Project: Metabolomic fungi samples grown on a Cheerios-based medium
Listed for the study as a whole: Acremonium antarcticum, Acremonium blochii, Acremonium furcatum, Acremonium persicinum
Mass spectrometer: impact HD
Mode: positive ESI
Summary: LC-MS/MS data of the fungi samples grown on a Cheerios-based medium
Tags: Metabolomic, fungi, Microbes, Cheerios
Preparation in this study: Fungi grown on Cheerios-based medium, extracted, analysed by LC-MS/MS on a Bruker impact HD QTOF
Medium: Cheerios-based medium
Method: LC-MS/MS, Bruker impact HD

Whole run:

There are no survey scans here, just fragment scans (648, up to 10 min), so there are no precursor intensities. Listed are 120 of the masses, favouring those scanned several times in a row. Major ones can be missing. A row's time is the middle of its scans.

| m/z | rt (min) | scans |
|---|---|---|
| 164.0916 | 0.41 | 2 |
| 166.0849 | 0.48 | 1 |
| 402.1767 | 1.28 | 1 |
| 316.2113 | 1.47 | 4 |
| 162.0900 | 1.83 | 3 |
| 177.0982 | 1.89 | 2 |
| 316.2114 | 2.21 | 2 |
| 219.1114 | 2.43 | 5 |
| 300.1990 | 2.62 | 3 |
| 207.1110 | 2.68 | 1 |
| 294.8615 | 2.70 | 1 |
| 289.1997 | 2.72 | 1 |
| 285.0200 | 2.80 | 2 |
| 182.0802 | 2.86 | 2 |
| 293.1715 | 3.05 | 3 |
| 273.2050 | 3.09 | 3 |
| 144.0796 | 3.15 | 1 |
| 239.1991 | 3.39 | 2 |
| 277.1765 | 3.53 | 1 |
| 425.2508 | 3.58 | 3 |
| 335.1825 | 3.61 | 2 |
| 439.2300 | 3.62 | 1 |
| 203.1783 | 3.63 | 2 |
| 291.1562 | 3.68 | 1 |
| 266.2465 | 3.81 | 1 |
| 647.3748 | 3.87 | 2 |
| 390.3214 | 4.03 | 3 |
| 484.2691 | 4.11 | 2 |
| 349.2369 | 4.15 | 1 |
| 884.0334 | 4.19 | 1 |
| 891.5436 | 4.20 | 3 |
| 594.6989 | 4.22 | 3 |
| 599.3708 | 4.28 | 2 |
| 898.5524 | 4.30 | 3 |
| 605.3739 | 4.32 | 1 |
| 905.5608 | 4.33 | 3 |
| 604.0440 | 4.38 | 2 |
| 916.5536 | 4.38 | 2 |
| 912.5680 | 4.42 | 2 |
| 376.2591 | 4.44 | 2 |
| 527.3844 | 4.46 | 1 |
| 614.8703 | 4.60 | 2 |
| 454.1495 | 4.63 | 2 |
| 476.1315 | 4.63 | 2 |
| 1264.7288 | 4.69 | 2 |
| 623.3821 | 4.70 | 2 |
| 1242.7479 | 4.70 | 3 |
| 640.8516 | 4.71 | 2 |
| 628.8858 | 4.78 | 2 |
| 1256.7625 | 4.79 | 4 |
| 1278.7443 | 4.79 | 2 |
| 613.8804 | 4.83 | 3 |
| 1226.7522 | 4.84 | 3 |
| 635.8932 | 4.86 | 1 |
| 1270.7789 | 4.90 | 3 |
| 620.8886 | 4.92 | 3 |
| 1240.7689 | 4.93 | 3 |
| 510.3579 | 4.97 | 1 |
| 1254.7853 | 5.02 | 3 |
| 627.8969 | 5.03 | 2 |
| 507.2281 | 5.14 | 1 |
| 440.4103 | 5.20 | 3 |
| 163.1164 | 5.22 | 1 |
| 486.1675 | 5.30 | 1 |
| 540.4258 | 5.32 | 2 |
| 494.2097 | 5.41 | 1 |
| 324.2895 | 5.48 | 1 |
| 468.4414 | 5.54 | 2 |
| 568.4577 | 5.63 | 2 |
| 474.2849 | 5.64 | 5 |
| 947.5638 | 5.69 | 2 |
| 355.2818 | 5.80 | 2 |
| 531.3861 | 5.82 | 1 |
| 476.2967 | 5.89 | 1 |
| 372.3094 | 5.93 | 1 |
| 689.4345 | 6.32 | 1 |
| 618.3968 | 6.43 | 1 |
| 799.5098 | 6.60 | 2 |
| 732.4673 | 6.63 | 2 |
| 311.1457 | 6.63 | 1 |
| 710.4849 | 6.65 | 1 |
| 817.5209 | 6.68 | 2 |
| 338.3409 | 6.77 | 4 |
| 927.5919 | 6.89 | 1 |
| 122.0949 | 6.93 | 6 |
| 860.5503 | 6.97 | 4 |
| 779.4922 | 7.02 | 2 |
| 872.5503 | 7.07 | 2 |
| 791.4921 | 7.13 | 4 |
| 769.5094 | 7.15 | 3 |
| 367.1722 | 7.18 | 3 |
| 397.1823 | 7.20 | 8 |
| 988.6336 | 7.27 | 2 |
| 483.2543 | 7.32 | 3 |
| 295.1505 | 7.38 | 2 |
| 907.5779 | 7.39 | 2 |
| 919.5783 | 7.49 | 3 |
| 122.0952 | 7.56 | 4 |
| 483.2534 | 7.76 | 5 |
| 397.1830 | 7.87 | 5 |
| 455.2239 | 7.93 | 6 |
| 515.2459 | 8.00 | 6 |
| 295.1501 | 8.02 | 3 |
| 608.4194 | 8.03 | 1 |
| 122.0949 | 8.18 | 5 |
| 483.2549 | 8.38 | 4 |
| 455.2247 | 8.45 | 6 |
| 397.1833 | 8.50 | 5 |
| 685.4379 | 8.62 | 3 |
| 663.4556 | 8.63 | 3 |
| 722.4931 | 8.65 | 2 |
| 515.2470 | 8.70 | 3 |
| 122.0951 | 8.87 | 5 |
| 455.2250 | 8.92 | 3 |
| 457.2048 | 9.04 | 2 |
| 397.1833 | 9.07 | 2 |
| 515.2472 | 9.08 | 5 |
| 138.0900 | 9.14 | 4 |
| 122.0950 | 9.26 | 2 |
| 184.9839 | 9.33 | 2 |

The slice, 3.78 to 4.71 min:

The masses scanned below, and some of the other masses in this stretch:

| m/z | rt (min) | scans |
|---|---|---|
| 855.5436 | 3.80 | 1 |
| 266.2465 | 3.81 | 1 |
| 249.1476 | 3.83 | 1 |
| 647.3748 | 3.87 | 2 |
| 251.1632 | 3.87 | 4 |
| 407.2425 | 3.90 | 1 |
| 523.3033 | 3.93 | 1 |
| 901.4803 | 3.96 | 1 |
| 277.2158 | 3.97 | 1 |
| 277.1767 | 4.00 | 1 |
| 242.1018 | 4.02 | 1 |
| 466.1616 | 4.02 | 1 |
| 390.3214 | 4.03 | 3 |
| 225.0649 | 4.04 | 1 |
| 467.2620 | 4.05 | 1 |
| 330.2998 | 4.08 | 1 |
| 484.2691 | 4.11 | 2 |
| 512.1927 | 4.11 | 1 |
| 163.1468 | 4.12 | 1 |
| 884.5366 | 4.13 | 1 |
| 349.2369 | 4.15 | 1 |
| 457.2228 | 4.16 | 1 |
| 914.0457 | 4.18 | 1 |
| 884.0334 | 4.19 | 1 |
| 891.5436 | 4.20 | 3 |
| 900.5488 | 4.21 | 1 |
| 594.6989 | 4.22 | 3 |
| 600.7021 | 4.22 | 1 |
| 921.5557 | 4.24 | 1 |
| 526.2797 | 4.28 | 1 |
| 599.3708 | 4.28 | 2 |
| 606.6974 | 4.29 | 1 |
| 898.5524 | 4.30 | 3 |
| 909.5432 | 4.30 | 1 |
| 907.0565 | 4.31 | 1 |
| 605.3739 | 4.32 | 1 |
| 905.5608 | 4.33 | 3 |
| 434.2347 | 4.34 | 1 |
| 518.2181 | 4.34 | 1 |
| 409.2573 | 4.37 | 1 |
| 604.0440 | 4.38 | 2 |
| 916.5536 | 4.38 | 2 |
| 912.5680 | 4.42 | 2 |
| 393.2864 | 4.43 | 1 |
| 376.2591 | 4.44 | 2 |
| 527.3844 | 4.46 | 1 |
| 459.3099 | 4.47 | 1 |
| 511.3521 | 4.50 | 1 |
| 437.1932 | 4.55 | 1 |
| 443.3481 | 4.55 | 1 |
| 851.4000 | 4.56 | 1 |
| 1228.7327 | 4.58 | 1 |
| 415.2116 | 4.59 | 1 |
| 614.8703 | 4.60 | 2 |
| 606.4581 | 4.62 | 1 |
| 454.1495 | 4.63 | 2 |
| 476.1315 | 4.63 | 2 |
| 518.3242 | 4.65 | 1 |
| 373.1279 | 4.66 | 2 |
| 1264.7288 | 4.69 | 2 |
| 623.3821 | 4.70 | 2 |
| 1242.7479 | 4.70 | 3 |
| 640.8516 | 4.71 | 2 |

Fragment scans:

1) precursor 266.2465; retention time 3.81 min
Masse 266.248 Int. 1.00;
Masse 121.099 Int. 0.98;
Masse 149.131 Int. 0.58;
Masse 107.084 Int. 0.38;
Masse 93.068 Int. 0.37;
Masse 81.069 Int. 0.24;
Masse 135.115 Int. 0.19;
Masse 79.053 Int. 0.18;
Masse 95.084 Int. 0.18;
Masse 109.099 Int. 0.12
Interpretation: Ion formula probably C17H32NO+. Confidence 0.78.

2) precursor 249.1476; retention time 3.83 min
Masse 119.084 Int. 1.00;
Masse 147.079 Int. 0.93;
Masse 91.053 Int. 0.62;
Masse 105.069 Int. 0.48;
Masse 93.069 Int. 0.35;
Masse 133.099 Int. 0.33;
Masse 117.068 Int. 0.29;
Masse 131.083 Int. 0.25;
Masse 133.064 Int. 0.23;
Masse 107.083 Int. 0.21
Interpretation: Ion C15H21O3+, likely [M+H]+ of C15H20O3; structure open. Confidence 0.74.

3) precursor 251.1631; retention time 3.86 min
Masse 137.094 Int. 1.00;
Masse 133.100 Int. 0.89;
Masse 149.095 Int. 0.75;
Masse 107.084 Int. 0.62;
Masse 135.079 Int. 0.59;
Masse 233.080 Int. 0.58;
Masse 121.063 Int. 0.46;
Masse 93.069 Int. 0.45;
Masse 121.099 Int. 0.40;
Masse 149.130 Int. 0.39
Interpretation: Ion formula C15H23O3+; adduct and structure open. Confidence 1.00.
Candidates, with the chance of each: CC1=CC(=O)CC(C)(C)C1(O)CCC(C)CC(=O)O as [M+H-H2O]+: 0.09; CC(=O)OC(C)C=CC1C(C)=CC(=O)CC1(C)C as [M+H]+: 0.06; other: 0.85

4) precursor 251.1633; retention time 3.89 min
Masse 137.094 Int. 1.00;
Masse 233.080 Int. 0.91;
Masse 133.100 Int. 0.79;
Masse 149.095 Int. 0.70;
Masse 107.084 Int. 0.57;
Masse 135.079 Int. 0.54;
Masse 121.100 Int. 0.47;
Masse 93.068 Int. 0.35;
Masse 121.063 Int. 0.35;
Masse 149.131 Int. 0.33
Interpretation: Ion formula C15H23O3+; adduct and structure open. Confidence 1.00.
Candidates, with the chance of each: CC1=CC(=O)CC(C)(C)C1(O)CCC(C)CC(=O)O as [M+H-H2O]+: 0.09; CC(=O)OC(C)C=CC1C(C)=CC(=O)CC1(C)C as [M+H]+: 0.06; other: 0.85

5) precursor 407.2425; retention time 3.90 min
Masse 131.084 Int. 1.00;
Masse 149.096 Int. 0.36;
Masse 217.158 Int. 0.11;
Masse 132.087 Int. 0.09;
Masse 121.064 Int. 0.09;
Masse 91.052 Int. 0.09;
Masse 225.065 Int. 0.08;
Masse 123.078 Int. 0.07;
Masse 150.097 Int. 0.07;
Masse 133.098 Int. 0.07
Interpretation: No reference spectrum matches. Tentative formulas, best first: C24H31N4O2+ 0.25.

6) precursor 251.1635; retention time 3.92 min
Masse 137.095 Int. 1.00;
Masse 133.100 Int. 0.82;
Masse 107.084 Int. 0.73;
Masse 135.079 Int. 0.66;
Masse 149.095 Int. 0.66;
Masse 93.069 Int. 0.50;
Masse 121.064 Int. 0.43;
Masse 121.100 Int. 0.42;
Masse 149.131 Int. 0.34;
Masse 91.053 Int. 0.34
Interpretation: Ion formula C15H23O3+; adduct and structure open. Confidence 1.00.
Candidates, with the chance of each: CC1=CC(=O)CC(C)(C)C1(O)CCC(C)CC(=O)O as [M+H-H2O]+: 0.09; CC(=O)OC(C)C=CC1C(C)=CC(=O)CC1(C)C as [M+H]+: 0.06; other: 0.85

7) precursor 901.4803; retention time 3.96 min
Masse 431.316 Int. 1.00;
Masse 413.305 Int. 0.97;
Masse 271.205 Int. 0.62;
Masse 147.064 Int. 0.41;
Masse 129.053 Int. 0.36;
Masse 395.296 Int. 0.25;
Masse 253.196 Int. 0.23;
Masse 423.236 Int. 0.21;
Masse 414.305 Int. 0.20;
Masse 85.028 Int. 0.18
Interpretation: Ion C45H73O18+, likely [M+H]+ of C45H72O18; structure open. Confidence 0.79. Class: Steroids and steroid derivatives.

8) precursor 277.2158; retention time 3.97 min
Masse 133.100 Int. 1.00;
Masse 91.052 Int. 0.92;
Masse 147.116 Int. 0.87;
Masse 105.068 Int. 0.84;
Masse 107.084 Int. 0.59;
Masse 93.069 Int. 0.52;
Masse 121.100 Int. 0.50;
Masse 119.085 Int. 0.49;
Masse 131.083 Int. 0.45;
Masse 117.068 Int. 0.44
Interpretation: Ion formula C18H29O2+; adduct and structure open. Confidence 1.00. Class: Fatty Acyls.

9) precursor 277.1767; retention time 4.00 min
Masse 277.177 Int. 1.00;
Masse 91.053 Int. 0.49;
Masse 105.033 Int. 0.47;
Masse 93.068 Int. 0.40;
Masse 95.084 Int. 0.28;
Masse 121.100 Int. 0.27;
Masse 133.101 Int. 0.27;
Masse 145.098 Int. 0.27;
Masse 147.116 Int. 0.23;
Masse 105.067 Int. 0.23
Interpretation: Ion formula probably C17H25O3+. Confidence 0.54.
Candidates for C17H24O3 [M+H]+, with the chance of each: 13-Keto-8(14)-Podocarpen-18-oic acid, CC1(C(=O)O)CCCC2(C)C3CCC(=O)C=C3CCC12: 0.20; C=C1CCC=C(C)C(=O)C(OC(C)=O)C2C1CC2(C)C: 0.11; other: 0.69

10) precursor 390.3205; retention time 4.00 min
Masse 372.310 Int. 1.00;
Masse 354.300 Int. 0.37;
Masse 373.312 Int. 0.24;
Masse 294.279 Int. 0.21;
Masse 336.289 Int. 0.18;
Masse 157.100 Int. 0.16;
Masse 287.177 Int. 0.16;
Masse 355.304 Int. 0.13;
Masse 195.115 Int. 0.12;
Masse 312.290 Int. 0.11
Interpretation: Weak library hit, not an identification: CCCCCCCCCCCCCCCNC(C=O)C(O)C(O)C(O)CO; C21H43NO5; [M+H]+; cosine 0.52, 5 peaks. Tentative formulas, best first: C21H44NO5+ 0.90. The first would be C21H43NO5 as [M+H]+. Losses from the precursor: H2O to 372.310, 2 H2O to 354.300, 3 H2O to 336.289.

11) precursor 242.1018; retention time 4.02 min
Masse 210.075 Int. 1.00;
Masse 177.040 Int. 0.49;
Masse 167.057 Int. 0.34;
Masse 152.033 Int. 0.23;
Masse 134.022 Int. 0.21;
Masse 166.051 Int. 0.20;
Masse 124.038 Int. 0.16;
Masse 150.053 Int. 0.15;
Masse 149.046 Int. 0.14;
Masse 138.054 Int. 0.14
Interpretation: Ion C11H16NO5+, likely [M+H]+ of C11H15NO5; structure open. Confidence 0.99. Class: Benzene and substituted derivatives.

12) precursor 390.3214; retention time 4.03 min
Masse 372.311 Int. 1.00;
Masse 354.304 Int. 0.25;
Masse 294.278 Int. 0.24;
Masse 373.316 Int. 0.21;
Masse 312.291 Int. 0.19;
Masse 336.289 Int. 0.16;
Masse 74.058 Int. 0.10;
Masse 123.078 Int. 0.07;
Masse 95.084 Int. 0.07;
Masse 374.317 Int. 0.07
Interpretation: Tentatively CCCCCCCCCCCCCCCNC(C=O)C(O)C(O)C(O)CO or a related isomer (C21H43NO5, [M+H]+). Confidence 0.63.

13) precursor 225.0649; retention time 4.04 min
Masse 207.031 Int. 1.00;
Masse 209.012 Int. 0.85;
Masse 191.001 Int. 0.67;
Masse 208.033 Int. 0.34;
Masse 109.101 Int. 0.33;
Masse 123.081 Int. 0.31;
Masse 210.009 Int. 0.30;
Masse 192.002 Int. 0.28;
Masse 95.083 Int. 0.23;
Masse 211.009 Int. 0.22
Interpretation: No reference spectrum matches. No formula scored well. By mass alone: 109.101 C8H13+.

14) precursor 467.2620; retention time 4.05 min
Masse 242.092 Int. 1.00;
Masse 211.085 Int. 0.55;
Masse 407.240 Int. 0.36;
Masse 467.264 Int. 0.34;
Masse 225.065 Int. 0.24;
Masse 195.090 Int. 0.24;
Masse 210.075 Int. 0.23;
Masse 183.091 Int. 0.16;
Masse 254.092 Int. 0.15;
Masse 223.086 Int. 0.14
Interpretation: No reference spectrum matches. No formula scored well. Losses from the precursor: C2H4O2 to 407.240.

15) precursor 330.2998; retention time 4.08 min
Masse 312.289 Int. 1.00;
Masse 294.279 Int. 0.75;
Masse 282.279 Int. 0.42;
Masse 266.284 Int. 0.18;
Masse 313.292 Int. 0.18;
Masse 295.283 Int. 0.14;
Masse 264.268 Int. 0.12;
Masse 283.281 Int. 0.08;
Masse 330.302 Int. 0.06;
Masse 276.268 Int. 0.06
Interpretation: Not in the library, but it fragments like SPB 18:1;O2 offset by +30.0106 = +CH2O. Ion C19H40NO3+, neutral C19H39NO3. The scaffold is a hypothesis.

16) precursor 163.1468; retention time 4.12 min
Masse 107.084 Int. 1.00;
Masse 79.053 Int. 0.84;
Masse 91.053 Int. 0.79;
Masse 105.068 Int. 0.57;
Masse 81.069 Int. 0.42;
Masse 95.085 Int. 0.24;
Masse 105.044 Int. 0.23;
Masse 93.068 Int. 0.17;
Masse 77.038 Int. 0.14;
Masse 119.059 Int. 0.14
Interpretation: Ion formula probably C12H19+. Possibly formed in the source. Confidence 0.57.

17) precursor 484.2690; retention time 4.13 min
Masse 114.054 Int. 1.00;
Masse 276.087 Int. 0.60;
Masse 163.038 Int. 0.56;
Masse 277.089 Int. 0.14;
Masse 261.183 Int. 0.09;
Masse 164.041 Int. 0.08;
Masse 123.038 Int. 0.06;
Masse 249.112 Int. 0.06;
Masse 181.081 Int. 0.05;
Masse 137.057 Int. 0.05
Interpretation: Ion C28H38NO6+, likely [M+H]+ of C28H37NO6; structure open. Confidence 0.75.

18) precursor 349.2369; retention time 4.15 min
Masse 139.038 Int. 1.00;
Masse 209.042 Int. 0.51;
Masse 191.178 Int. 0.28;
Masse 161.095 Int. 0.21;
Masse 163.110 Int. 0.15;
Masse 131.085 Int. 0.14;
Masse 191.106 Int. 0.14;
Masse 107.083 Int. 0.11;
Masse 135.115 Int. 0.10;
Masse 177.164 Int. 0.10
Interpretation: Ion formula probably C21H33O4+. Confidence 0.56.

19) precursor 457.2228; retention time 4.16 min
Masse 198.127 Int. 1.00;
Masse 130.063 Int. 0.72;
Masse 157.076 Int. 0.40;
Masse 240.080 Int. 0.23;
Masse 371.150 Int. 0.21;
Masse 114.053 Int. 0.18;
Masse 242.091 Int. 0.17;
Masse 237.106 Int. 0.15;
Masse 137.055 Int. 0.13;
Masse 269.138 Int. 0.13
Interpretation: Ion formula probably C26H33O7+. This scan alone may not settle the call.

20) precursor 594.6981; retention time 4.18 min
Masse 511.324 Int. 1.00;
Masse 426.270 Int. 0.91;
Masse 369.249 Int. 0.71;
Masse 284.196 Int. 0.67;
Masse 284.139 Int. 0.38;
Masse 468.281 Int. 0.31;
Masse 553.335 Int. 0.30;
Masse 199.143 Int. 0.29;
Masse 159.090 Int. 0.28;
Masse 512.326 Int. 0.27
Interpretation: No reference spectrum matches. No formula scored well.

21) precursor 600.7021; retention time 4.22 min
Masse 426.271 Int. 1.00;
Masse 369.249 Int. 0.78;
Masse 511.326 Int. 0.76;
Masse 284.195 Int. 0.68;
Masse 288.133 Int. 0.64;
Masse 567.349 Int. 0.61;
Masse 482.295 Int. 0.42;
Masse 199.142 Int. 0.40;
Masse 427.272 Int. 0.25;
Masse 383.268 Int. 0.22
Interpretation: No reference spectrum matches. No formula scored well.

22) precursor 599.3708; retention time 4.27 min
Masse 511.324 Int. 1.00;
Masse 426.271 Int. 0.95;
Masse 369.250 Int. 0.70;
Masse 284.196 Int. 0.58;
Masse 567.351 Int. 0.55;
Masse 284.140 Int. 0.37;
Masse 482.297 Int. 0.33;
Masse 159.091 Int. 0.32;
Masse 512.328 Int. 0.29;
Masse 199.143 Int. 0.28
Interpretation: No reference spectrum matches. No formula scored well.

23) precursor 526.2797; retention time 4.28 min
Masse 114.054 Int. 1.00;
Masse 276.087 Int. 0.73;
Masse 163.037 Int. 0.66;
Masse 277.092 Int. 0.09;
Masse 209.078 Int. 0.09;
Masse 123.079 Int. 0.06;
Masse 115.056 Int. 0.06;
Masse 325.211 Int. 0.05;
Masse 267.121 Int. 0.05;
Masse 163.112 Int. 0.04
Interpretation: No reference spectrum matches. Tentative formulas, best first: C27H44NO7S+ 0.42; C25H45NNaO7S+ 0.11.

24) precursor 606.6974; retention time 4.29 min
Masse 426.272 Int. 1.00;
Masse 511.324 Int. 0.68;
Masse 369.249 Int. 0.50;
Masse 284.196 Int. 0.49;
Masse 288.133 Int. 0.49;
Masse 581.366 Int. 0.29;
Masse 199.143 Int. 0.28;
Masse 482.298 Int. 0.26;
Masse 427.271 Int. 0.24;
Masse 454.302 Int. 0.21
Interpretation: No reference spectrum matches. No formula scored well.

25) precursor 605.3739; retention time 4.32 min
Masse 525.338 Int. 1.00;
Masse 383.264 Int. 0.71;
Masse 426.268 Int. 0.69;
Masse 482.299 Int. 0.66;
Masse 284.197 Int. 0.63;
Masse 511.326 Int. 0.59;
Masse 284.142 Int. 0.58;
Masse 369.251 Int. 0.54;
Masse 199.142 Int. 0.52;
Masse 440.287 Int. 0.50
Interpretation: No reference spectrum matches. No formula scored well.

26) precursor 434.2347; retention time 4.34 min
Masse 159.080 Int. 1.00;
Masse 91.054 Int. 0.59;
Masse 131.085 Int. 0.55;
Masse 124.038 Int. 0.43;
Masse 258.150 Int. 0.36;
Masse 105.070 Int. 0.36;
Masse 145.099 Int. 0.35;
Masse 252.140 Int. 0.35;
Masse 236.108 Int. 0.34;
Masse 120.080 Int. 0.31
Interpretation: Ion C27H32NO4+, likely [M+H]+ of C27H31NO4; structure open. Confidence 0.79.
Candidates for C27H31NO4 [M+H]+, with the chance of each: Asperchalasin F, CC1=CC(=O)OC1C(C)CC=CC1=C2C(=O)NC(Cc3ccccc3)C2C(C)C(C)C1=O: 0.11; other: 0.89

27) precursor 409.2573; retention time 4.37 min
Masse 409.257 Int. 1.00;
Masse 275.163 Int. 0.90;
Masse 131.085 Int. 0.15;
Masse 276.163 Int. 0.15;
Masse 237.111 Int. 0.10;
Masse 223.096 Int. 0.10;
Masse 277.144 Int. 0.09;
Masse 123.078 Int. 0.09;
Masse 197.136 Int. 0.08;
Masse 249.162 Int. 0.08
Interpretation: Ion C23H37O6+, likely [M+H]+ of C23H36O6; structure open. This scan alone may not settle the call. Confidence 0.70.
Candidates for C23H36O6 [M+H]+, with the chance of each: Mevinic acid, CCC(C)C(=O)OC1CCC=C2C=CC(C)C(CCC(O)CC(O)CC(=O)O)C21: 0.16; CCC(C)C(=O)OC1CC(C)C=C2C=CCC(CCC(O)CC(O)CC(=O)O)C21: 0.10; CC(C)CC(=O)OC1CCC=C2C=CC(C)C(CCC(O)CC(O)CC(=O)O)C21: 0.07; CCC(C)C(=O)OC1CC=CC2=CCC(C)C(CCC(O)CC(O)CC(=O)O)C21: 0.05; CCC(C)C(=O)OC1CC(O)CC2C=CC(C)C(CCC3CC(O)CC(=O)O3)C21: 0.04; other: 0.58

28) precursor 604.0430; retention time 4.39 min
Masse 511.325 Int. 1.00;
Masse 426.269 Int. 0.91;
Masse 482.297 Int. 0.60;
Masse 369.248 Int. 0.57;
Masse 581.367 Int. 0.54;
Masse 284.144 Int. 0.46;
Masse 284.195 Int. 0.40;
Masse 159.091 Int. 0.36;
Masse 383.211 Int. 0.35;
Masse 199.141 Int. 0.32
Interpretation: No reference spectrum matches. No formula scored well.

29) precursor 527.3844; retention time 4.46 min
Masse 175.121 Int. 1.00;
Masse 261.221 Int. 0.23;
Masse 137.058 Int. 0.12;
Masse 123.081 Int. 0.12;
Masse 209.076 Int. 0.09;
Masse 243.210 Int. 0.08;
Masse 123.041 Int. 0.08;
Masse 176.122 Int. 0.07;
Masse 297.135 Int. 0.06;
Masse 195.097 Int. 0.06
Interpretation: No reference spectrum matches. No formula scored well. By mass alone: 123.081 C8H11O+.

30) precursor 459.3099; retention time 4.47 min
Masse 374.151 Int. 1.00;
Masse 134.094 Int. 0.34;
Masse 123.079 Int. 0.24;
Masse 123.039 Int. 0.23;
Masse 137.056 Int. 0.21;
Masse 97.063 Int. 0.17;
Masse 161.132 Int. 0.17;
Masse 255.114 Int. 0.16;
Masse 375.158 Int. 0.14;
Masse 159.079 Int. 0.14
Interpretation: Ion formula probably C28H43O5+. This scan alone may not settle the call. Some main peaks are unassigned, so the spectrum may be mixed.

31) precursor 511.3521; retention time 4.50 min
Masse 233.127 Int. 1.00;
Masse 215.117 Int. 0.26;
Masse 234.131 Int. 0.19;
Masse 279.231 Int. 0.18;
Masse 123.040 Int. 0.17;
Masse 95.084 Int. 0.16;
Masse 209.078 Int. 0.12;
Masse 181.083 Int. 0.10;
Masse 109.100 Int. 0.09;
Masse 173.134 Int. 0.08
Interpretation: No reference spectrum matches. Tentative formulas, best first: C28H51N2O4S+ 0.13.

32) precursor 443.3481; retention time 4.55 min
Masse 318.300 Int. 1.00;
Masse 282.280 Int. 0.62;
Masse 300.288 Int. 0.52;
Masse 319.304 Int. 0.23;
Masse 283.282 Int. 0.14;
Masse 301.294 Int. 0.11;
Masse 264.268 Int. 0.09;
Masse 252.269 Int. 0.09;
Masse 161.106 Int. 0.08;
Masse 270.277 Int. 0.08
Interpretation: Ion formula probably C29H47O3+. This spectrum alone may not be enough to confirm it. Some main peaks are unassigned, so the spectrum may be mixed.

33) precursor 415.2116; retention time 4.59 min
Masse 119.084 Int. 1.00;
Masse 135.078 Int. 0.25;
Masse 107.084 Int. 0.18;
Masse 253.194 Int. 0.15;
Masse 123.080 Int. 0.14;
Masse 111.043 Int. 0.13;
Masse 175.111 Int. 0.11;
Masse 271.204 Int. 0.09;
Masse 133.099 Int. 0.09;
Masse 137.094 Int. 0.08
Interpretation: Ion formula probably C24H31O6+. Confidence 0.61.

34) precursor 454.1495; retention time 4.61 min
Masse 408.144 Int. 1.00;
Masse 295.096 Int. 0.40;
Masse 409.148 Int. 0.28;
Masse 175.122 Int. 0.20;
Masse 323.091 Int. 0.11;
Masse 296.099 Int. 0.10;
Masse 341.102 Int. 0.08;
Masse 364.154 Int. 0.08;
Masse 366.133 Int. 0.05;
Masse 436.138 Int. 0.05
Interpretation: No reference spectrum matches. No formula scored well. Losses from the precursor: CH2O2 to 408.144.

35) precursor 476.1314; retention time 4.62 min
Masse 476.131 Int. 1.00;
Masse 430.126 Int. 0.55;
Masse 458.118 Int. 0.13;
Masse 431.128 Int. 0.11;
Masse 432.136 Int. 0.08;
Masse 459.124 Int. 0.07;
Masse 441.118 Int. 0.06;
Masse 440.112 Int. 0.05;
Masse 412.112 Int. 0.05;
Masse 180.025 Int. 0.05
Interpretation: Ion formula probably C26H22NO8+. Confidence 0.53.

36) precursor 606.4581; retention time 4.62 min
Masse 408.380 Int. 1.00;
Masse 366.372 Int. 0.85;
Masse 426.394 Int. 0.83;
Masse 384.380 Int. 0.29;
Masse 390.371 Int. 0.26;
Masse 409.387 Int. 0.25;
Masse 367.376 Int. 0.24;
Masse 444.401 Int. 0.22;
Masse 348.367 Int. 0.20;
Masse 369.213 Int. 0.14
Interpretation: Tentatively the lipid HexCer 26:0;O3 (C32H63NO9, [M+H]+). Confidence 0.70.

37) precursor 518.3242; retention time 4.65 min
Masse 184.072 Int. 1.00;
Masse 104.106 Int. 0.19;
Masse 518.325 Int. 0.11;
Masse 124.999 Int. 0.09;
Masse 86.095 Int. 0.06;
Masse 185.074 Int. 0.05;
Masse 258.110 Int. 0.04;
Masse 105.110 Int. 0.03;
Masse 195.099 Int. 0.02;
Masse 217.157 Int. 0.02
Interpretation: LPC 18:3, C26H48NO7P, [M+H]+; lysophosphatidylcholine by its class-specific fragments.

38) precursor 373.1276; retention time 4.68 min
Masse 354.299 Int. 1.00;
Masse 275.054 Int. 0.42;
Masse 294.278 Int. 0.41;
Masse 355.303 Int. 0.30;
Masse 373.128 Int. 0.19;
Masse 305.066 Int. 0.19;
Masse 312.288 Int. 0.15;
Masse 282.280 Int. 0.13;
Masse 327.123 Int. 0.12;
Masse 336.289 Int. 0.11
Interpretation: Ion formula C20H21O7+; adduct and structure open. This scan alone may not settle the call. Some main peaks are unassigned, so the spectrum may be mixed.

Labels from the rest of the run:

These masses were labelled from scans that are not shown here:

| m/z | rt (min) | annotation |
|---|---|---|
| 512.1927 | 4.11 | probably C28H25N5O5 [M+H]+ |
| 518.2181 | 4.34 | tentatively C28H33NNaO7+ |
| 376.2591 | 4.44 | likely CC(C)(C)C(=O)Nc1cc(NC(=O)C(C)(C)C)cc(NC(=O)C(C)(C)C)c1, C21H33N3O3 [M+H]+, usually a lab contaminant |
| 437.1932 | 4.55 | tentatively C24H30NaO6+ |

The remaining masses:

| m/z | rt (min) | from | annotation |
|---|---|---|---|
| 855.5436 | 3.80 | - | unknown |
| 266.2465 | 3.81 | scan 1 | tentatively C17H32NO+ |
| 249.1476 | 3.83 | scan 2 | probably C15H20O3 [M+H]+ |
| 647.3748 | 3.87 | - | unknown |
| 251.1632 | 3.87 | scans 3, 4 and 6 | C15H23O3+ |
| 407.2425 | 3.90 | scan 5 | unknown |
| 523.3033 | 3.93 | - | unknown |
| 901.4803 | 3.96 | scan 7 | probably C45H72O18 [M+H]+ |
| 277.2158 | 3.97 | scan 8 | C18H29O2+ |
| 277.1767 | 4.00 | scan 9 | tentatively C17H25O3+ |
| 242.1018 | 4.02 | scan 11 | probably C11H15NO5 [M+H]+ |
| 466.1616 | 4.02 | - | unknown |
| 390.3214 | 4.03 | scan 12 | tentatively CCCCCCCCCCCCCCCNC(C=O)C(O)C(O)C(O)CO or an isomer, C21H43NO5 [M+H]+ |
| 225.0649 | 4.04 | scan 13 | unknown |
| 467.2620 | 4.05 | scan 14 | unknown |
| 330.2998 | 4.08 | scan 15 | C19H40NO3+ |
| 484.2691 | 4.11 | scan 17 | probably C28H37NO6 [M+H]+ |
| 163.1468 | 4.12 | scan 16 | tentatively C12H19+ |
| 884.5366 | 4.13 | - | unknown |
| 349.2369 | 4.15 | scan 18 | tentatively C21H33O4+ |
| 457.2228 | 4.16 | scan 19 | tentatively C26H33O7+ |
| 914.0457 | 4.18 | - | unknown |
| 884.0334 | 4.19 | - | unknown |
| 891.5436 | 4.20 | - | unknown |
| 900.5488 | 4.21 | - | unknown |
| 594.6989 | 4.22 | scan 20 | unknown |
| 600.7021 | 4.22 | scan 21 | unknown |
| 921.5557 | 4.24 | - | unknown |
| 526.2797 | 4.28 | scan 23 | unknown |
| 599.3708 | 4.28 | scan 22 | unknown |
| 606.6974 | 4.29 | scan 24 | unknown |
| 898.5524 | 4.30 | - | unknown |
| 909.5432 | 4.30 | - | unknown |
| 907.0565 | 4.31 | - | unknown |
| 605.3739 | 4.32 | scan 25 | unknown |
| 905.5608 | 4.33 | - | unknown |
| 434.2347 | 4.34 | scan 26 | probably C27H31NO4 [M+H]+ |
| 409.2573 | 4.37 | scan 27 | probably C23H36O6 [M+H]+ |
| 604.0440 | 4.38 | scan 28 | unknown |
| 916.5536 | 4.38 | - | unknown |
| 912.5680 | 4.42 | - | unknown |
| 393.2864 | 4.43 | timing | probably [M+NH4]+ of the molecule that gives 376.2591 (C21H33N3O3), usually a lab contaminant |
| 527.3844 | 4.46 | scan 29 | unknown |
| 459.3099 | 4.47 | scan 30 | tentatively C28H43O5+ (the spectrum may be mixed) |
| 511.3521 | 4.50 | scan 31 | unknown |
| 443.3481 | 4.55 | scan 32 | tentatively C29H47O3+ (the spectrum may be mixed) |
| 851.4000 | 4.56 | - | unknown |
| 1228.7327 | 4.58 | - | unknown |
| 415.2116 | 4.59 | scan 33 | tentatively C24H31O6+ |
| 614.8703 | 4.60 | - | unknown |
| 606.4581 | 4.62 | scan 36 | tentatively HexCer 26:0;O3, C32H63NO9 [M+H]+ |
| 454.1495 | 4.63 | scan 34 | unknown |
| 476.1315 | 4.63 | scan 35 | tentatively C26H22NO8+ |
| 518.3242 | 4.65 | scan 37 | LPC 18:3, C26H48NO7P [M+H]+ |
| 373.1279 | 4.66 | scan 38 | probably C20H21O7+ (the spectrum may be mixed) |
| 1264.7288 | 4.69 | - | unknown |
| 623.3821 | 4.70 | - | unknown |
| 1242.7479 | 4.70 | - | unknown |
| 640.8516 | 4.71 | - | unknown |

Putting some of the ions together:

- At 4.44 min, 2 masses probably come from one molecule, likely CC(C)(C)C(=O)Nc1cc(NC(=O)C(C)(C)C)cc(NC(=O)C(C)(C)C)c1 (C21H33N3O3), usually a lab contaminant: 376.2591 [M+H]+ and 393.2864 [M+NH4]+.